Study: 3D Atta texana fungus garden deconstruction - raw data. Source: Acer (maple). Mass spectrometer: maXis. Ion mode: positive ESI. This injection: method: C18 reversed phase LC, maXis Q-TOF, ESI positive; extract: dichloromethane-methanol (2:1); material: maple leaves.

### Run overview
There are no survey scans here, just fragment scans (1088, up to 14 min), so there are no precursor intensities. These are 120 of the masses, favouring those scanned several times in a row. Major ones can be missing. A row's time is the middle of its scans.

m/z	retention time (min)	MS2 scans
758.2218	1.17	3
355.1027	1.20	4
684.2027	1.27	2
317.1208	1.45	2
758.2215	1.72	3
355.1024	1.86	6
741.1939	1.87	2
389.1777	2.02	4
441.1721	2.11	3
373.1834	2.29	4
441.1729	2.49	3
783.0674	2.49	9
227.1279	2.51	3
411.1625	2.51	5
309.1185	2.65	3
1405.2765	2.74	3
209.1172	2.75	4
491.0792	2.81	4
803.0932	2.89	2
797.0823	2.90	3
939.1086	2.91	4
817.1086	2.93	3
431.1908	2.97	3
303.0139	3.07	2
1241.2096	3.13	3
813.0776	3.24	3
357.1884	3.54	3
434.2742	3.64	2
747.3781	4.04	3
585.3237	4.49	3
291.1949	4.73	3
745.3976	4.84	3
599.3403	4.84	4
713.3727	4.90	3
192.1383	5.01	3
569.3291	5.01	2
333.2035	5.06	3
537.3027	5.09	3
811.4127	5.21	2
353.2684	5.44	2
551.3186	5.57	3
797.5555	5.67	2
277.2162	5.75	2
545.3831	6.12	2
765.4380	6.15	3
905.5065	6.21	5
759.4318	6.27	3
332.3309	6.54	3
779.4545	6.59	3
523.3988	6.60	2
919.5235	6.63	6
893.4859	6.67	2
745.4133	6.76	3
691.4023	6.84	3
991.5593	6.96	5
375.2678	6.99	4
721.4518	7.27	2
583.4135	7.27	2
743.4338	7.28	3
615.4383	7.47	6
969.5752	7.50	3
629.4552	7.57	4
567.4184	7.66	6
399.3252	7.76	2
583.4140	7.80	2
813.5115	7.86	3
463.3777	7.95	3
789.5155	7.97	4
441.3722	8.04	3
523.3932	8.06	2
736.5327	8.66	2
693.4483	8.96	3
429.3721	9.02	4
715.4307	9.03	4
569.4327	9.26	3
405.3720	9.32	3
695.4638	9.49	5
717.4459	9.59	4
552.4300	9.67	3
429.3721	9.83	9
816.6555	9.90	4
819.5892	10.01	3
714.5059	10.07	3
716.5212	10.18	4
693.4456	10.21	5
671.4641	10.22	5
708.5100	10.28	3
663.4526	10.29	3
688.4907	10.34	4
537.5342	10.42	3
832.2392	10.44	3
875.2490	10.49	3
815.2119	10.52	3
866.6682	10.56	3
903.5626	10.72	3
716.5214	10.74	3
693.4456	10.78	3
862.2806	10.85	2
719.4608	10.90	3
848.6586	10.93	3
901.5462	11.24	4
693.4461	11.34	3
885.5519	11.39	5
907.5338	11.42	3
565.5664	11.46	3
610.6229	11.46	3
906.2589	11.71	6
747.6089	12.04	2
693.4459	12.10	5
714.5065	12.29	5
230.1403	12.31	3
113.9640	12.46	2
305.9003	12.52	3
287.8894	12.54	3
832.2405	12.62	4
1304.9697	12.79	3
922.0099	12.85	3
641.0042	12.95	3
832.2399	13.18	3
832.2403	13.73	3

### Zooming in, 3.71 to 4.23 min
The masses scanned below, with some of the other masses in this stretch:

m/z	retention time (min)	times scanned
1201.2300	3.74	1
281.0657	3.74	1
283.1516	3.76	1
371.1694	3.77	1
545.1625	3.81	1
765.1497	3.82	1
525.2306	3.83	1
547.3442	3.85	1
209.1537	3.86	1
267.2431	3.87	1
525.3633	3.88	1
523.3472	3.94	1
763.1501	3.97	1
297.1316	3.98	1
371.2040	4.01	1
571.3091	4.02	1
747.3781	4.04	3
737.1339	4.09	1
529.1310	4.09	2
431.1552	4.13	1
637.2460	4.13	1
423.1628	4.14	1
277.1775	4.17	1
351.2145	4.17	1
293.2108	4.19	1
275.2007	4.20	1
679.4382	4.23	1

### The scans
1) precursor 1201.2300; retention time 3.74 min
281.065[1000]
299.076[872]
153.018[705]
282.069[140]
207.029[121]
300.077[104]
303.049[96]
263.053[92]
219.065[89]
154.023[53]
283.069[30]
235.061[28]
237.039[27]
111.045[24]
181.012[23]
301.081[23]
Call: Composition C56H49O30+; not identified further. (p = 0.99).
Annotated peaks: 153.018: C7H5O4+ | 207.029: C10H7O5+ | 219.065: C12H11O4+ | 281.065: C13H13O7+ | 299.076: C13H15O8+ | 303.049: C15H11O7+

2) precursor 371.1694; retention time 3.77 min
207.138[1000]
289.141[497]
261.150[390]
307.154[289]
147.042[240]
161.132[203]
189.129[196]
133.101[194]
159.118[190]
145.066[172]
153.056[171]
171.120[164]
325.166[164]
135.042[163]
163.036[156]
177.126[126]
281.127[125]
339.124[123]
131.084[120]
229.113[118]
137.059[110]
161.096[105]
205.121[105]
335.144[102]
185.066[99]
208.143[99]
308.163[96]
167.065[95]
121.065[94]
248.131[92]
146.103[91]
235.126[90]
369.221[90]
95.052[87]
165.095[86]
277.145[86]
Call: Composition C18H27O8+; not identified further. This scan alone may not settle the call.

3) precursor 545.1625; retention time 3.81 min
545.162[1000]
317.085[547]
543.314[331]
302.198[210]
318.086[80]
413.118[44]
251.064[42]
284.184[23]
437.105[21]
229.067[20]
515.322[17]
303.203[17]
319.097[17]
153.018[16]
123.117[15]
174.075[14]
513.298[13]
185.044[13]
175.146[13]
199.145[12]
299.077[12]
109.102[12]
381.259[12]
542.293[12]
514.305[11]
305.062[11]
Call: Ion C25H30NaO12+, likely [M+Na]+ of C25H30O12; structure open.

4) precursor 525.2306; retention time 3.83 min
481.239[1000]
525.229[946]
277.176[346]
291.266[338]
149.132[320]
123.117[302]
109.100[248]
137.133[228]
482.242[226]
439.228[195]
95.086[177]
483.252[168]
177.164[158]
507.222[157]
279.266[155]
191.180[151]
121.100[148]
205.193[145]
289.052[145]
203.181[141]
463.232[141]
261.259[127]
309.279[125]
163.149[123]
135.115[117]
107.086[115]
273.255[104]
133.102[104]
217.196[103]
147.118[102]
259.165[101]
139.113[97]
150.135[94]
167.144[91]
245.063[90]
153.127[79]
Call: Ion formula probably C24H38NaO11+. (p = 0.59).
Annotated peaks: 95.086: C7H11+ | 107.086: C8H11+ | 109.100: C8H13+ | 123.117: C9H15+ | 133.102: C10H13+ | 137.133: C10H17+ | 139.113: C9H15O+ | 147.118: C11H15+ | 149.132: C11H17+ | 153.127: C10H17O+ | 163.149: C12H19+ | 177.164: C13H21+ | 191.180: C14H23+ | 217.196: C16H25+ | 245.063: C8H14NaO7+ | 261.259: C19H33+ | 309.279: C20H37O2+ | 463.232: C23H36NaO8+ | 481.239: C23H38NaO9+ | 507.222: C24H36NaO10+ | 525.229: precursor

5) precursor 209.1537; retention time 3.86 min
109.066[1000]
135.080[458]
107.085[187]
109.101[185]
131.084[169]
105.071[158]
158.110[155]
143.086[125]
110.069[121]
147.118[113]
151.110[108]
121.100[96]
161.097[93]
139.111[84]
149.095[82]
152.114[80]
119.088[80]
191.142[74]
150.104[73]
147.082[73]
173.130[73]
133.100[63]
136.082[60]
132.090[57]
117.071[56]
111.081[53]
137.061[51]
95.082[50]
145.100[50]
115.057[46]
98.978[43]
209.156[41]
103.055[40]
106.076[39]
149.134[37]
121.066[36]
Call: Composition C13H21O2+; not identified further. Another ion of the same compound would help confirm this. (p = 0.98).
Annotated peaks: 107.085: C8H11+ | 109.066: C7H9O+ | 109.101: C8H13+ | 111.081: C7H11O+ | 135.080: C9H11O+ | 137.061: C8H9O2+ | 143.086: C11H11+ | 147.118: C11H15+ | 161.097: C11H13O+ | 209.156: precursor

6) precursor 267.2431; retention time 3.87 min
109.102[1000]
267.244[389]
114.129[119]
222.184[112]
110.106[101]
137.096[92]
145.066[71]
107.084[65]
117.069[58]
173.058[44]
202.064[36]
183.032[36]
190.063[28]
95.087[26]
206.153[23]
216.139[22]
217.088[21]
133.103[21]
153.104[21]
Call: Ion C16H31N2O+, likely [M+H]+ of C16H30N2O; structure open. (p = 0.72).
Annotated peaks: 109.102: C8H13+ | 114.129: C7H16N+ | 117.069: C9H9+ | 137.096: C9H13O+ | 267.244: precursor

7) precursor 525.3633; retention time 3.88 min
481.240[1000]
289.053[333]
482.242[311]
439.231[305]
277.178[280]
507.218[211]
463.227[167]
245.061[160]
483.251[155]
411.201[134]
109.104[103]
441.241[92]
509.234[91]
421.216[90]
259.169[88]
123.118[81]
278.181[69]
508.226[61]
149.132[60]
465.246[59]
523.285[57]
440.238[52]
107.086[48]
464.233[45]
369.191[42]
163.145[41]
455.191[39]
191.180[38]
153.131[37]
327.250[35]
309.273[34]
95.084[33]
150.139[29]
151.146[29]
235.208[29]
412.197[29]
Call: Low-mass fragments fit 149.132 C11H17+, 123.118 C9H15+.

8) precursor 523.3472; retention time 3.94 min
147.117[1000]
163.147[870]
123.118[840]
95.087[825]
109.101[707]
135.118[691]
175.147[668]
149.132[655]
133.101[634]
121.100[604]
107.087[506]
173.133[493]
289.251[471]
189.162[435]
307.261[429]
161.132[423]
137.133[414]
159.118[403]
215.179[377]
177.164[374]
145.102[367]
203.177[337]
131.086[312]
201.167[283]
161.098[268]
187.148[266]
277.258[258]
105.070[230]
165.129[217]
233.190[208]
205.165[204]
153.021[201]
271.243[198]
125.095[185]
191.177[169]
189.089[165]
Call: Low-mass fragments fit 173.133 C13H17+, 161.132 C12H17+, 159.118 C12H15+, 147.117 C11H15+, 137.133 C10H17+, 133.101 C10H13+, 131.086 C10H11+, 123.118 C9H15+, 109.101 C8H13+, 105.070 C8H9+.

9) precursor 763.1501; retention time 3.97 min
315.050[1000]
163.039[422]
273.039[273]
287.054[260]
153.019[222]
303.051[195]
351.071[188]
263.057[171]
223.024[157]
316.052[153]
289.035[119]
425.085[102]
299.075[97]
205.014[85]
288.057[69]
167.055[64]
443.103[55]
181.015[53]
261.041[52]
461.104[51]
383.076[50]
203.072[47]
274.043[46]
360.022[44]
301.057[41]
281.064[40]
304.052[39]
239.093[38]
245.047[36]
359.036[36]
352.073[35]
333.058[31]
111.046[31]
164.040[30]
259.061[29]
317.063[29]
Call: Ion formula probably C37H31O18+. (p = 0.69).
Annotated peaks: 153.019: C7H5O4+ | 163.039: C9H7O3+ | 167.055: C5H11O6+ | 223.024: C10H7O6+ | 261.041: C13H9O6+ | 273.039: C14H9O6+ | 289.035: C14H9O7+ | 301.057: C12H13O9+ | 303.051: C15H11O7+ | 315.050: C16H11O7+ | 351.071: C16H15O9+ | 383.076: C20H15O8+ | 425.085: C22H17O9+ | 461.104: C29H17O6+

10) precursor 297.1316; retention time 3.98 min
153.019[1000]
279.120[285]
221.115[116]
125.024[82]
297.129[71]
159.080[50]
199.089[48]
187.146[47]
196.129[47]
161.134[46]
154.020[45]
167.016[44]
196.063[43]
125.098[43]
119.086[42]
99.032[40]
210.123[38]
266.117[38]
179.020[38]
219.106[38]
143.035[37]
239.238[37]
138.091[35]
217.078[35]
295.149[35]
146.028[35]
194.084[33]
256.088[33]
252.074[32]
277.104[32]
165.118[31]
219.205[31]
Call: No annotation.

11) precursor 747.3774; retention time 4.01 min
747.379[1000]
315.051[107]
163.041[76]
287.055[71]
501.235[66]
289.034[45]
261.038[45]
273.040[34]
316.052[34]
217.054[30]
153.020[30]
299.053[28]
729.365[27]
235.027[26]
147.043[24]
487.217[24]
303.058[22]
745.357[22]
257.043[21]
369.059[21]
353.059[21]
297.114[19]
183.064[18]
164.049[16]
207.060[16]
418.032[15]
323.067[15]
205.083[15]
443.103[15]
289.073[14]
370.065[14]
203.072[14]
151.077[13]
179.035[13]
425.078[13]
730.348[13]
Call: Formula C34H48F2N10O7 ([M+H]+), rings plus double bonds: 15. No structure assigned.
Annotated peaks: 151.077: C6H12FO3+ | 153.020: C4H6FO5+ | 729.365: C34H47F2N10O6+ | 730.348: C34H46F2N9O7+ | 747.379: precursor

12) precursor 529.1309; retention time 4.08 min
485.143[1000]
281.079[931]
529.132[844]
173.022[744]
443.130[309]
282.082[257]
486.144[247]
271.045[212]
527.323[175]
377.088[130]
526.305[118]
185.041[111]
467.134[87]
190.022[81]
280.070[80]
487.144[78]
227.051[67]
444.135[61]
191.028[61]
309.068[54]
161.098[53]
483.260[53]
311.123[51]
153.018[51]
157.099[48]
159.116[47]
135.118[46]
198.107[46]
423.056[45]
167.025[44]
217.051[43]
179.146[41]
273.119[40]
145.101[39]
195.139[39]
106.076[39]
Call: Ion C24H26NaO12+, likely [M+Na]+ of C24H26O12; structure open. (p = 0.97).
Annotated peaks: 135.118: C10H15+ | 153.018: C7H5O4+ | 159.116: C12H15+ | 173.022: C8H6NaO3+ | 271.045: C11H11O8+ | 281.079: C15H14NaO4+ | 377.088: C18H17O9+ | 443.130: C21H24NaO9+ | 485.143: C23H26NaO10+ | 529.132: precursor

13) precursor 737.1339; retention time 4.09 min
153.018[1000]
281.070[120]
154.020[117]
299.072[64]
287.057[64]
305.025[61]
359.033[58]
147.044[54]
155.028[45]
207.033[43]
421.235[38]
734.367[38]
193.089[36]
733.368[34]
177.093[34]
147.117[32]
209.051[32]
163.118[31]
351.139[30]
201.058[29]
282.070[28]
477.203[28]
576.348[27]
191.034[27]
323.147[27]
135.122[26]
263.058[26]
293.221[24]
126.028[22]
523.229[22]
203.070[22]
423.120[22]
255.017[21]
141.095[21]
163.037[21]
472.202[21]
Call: Ion formula probably C35H29O18+. (p = 0.57).
Annotated peaks: 147.044: C9H7O2+ | 153.018: C7H5O4+ | 287.057: C15H11O6+ | 299.072: C20H11O3+

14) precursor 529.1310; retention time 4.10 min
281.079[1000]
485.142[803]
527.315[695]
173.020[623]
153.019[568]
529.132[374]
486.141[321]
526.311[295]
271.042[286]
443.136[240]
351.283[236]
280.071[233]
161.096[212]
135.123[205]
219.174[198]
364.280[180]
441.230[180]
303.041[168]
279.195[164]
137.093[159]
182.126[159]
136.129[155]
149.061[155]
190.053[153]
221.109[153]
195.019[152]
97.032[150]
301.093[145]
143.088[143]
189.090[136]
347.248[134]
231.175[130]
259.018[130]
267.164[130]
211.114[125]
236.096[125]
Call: Composition C24H26NaO12+; not identified further.

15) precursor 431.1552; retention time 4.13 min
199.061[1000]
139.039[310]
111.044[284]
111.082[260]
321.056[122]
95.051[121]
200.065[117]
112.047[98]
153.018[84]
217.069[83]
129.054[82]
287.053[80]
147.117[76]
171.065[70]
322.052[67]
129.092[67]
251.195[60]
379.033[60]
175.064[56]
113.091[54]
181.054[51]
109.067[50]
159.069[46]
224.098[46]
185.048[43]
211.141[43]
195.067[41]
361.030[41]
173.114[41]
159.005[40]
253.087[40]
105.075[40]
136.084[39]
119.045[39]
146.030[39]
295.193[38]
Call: Low-mass fragments fit 147.117 C11H15+, 139.039 C7H7O3+, 129.092 C7H13O2+. Candidate ion formulas, none certain: C20H23N4O7+ 0.15.

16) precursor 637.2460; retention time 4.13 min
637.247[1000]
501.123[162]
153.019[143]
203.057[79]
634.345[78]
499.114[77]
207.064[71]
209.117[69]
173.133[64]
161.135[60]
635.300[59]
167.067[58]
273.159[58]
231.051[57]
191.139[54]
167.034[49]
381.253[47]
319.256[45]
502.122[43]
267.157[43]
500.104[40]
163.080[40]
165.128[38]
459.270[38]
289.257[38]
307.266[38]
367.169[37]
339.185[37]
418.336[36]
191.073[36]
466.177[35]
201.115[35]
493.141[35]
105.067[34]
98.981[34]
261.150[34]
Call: Low-mass fragments fit 173.133 C13H17+, 165.128 C11H17O+.

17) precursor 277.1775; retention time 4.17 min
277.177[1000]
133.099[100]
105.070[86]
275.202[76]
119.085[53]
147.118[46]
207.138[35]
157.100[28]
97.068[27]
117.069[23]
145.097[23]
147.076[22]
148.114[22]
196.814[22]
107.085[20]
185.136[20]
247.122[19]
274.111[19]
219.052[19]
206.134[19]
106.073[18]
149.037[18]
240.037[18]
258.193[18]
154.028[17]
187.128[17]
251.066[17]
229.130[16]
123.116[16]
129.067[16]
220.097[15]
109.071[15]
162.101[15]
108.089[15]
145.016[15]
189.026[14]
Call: Ion formula probably C15H26NaO3+.

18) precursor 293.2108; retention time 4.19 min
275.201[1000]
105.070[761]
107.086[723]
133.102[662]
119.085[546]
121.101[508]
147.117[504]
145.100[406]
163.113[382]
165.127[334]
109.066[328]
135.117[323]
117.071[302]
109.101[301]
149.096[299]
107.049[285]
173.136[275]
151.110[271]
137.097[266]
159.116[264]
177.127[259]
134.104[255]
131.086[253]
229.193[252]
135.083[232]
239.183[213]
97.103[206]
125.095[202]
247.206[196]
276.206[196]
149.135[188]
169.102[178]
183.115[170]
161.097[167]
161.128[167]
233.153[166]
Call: Composition C18H29O3+; not identified further. (p = 1.00).
Annotated peaks: 105.070: C8H9+ | 107.049: C7H7O+ | 107.086: C8H11+ | 109.066: C7H9O+ | 109.101: C8H13+ | 119.085: C9H11+ | 121.101: C9H13+ | 131.086: C10H11+ | 133.102: C10H13+ | 135.117: C10H15+ | 137.097: C9H13O+ | 147.117: C11H15+ | 149.096: C10H13O+ | 159.116: C12H15+ | 161.097: C11H13O+ | 163.113: C11H15O+ | 177.127: C12H17O+ | 233.153: C15H21O2+ | 247.206: C17H27O+ | 275.201: C18H27O2+

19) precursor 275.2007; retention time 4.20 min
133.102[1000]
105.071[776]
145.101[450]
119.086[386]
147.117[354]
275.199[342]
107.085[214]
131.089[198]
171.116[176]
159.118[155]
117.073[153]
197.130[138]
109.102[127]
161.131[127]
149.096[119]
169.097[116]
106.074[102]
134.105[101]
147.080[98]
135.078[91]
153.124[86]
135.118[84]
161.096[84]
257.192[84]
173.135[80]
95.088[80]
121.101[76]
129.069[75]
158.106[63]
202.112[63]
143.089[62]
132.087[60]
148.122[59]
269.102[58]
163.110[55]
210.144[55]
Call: Composition C18H27O2+; not identified further. (p = 1.00).
Annotated peaks: 105.071: C8H9+ | 107.085: C8H11+ | 109.102: C8H13+ | 119.086: C9H11+ | 121.101: C9H13+ | 129.069: C10H9+ | 133.102: C10H13+ | 135.118: C10H15+ | 145.101: C11H13+ | 147.080: C10H11O+ | 147.117: C11H15+ | 149.096: C10H13O+ | 161.096: C11H13O+ | 257.192: C18H25O+ | 275.199: precursor

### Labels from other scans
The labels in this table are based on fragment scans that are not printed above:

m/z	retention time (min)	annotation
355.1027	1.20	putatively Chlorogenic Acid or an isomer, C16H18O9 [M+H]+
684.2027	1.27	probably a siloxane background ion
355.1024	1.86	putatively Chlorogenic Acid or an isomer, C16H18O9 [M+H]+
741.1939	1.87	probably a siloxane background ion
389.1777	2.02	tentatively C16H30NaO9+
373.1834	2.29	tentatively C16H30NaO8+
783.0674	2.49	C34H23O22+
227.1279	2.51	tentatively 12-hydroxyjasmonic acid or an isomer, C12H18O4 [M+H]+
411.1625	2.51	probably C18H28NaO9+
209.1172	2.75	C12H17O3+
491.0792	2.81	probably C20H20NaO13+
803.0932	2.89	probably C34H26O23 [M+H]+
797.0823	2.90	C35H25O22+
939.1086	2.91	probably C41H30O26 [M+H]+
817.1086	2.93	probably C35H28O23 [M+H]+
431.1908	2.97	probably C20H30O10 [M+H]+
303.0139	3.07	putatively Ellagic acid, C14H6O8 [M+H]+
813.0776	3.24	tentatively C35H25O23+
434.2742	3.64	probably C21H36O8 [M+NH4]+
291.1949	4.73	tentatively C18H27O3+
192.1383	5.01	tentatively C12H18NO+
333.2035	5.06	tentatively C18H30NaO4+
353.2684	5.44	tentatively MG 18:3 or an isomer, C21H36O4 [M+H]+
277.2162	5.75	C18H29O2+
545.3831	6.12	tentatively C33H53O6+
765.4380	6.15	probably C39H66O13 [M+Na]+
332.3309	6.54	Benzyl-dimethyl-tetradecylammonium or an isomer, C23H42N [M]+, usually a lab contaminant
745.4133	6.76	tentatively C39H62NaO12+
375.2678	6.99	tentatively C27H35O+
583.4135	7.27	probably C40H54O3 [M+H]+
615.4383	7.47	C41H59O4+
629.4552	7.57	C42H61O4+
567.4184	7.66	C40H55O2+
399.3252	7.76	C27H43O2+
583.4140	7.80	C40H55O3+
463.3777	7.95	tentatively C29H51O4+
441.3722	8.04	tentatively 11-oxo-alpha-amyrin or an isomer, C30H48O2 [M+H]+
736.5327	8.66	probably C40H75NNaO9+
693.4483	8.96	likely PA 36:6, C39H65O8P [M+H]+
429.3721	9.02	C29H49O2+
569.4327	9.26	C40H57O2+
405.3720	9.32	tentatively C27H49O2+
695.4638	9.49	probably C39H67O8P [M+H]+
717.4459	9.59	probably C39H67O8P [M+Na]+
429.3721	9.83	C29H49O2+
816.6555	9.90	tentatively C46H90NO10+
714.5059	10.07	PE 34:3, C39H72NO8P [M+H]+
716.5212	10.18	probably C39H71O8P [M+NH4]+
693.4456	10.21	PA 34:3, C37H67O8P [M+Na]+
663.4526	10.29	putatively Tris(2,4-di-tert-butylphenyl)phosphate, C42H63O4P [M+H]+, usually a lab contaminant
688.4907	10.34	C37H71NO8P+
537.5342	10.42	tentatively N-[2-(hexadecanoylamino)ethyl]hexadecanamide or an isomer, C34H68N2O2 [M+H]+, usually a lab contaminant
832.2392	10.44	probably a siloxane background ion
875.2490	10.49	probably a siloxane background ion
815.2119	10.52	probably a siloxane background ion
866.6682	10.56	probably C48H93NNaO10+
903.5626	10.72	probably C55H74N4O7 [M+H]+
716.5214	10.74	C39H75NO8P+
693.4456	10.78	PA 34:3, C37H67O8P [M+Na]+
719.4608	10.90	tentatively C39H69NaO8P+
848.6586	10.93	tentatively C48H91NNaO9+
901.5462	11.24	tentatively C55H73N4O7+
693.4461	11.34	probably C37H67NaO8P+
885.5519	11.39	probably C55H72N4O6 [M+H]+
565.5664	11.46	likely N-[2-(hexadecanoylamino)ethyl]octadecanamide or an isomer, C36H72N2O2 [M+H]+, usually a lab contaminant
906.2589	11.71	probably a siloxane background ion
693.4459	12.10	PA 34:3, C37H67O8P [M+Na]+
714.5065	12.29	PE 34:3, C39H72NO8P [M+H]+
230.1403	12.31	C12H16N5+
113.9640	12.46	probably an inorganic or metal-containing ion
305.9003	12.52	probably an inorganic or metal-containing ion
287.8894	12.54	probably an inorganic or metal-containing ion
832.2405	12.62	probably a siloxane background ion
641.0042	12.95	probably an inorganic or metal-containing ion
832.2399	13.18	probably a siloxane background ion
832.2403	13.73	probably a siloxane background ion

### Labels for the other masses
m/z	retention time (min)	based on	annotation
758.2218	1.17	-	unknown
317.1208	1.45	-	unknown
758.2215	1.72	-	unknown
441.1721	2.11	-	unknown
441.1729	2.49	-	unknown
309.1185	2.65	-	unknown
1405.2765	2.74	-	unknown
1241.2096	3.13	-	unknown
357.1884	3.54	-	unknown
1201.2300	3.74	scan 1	C56H49O30+
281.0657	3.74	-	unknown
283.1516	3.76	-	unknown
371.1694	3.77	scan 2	probably C18H27O8+
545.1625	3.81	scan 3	probably C25H30O12 [M+Na]+
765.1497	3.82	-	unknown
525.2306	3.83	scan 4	tentatively C24H38NaO11+
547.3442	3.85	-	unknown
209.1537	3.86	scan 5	probably C13H21O2+
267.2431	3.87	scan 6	probably C16H30N2O [M+H]+
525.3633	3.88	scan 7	unknown
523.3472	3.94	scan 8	unknown
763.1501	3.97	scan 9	tentatively C37H31O18+
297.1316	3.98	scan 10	unknown
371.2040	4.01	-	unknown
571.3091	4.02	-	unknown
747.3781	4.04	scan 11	probably C34H48F2N10O7 [M+H]+
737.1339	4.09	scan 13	tentatively C35H29O18+
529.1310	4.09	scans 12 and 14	probably C24H26O12 [M+Na]+
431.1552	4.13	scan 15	unknown
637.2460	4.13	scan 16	unknown
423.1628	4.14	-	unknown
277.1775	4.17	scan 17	tentatively C15H26NaO3+
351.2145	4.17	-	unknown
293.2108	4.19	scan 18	C18H29O3+
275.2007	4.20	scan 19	C18H27O2+
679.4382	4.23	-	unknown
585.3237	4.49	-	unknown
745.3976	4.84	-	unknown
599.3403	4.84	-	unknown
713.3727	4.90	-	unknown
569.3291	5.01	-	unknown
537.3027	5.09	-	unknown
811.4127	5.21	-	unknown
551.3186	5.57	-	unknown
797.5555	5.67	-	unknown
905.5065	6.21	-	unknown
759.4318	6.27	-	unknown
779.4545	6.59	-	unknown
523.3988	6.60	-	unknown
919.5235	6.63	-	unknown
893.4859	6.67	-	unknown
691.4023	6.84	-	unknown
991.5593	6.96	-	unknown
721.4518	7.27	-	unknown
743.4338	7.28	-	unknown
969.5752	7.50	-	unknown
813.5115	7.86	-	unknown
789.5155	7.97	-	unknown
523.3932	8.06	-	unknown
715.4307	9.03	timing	probably [M+Na]+ of the molecule that gives 693.4483 (likely PA 36:6)
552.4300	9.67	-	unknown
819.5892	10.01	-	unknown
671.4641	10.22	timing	probably [M+H]+ of the molecule that gives 693.4456 (PA 34:3)
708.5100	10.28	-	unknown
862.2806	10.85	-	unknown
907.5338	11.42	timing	probably [M+Na]+ of the molecule that gives 885.5519 (C55H72N4O6)
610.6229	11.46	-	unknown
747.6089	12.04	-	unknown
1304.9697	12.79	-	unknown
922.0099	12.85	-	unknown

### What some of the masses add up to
- At 8.96 min, 2 masses probably come from one molecule, likely PA 36:6 (C39H65O8P): 693.4483 [M+H]+ and 715.4307 [M+Na]+.
- At 10.21 min, 2 masses probably come from one molecule, PA 34:3 (C37H67O8P): 693.4456 [M+Na]+ and 671.4641 [M+H]+.
- At 11.39 min, 2 masses probably come from one molecule, C55H72N4O6: 885.5519 [M+H]+ and 907.5338 [M+Na]+.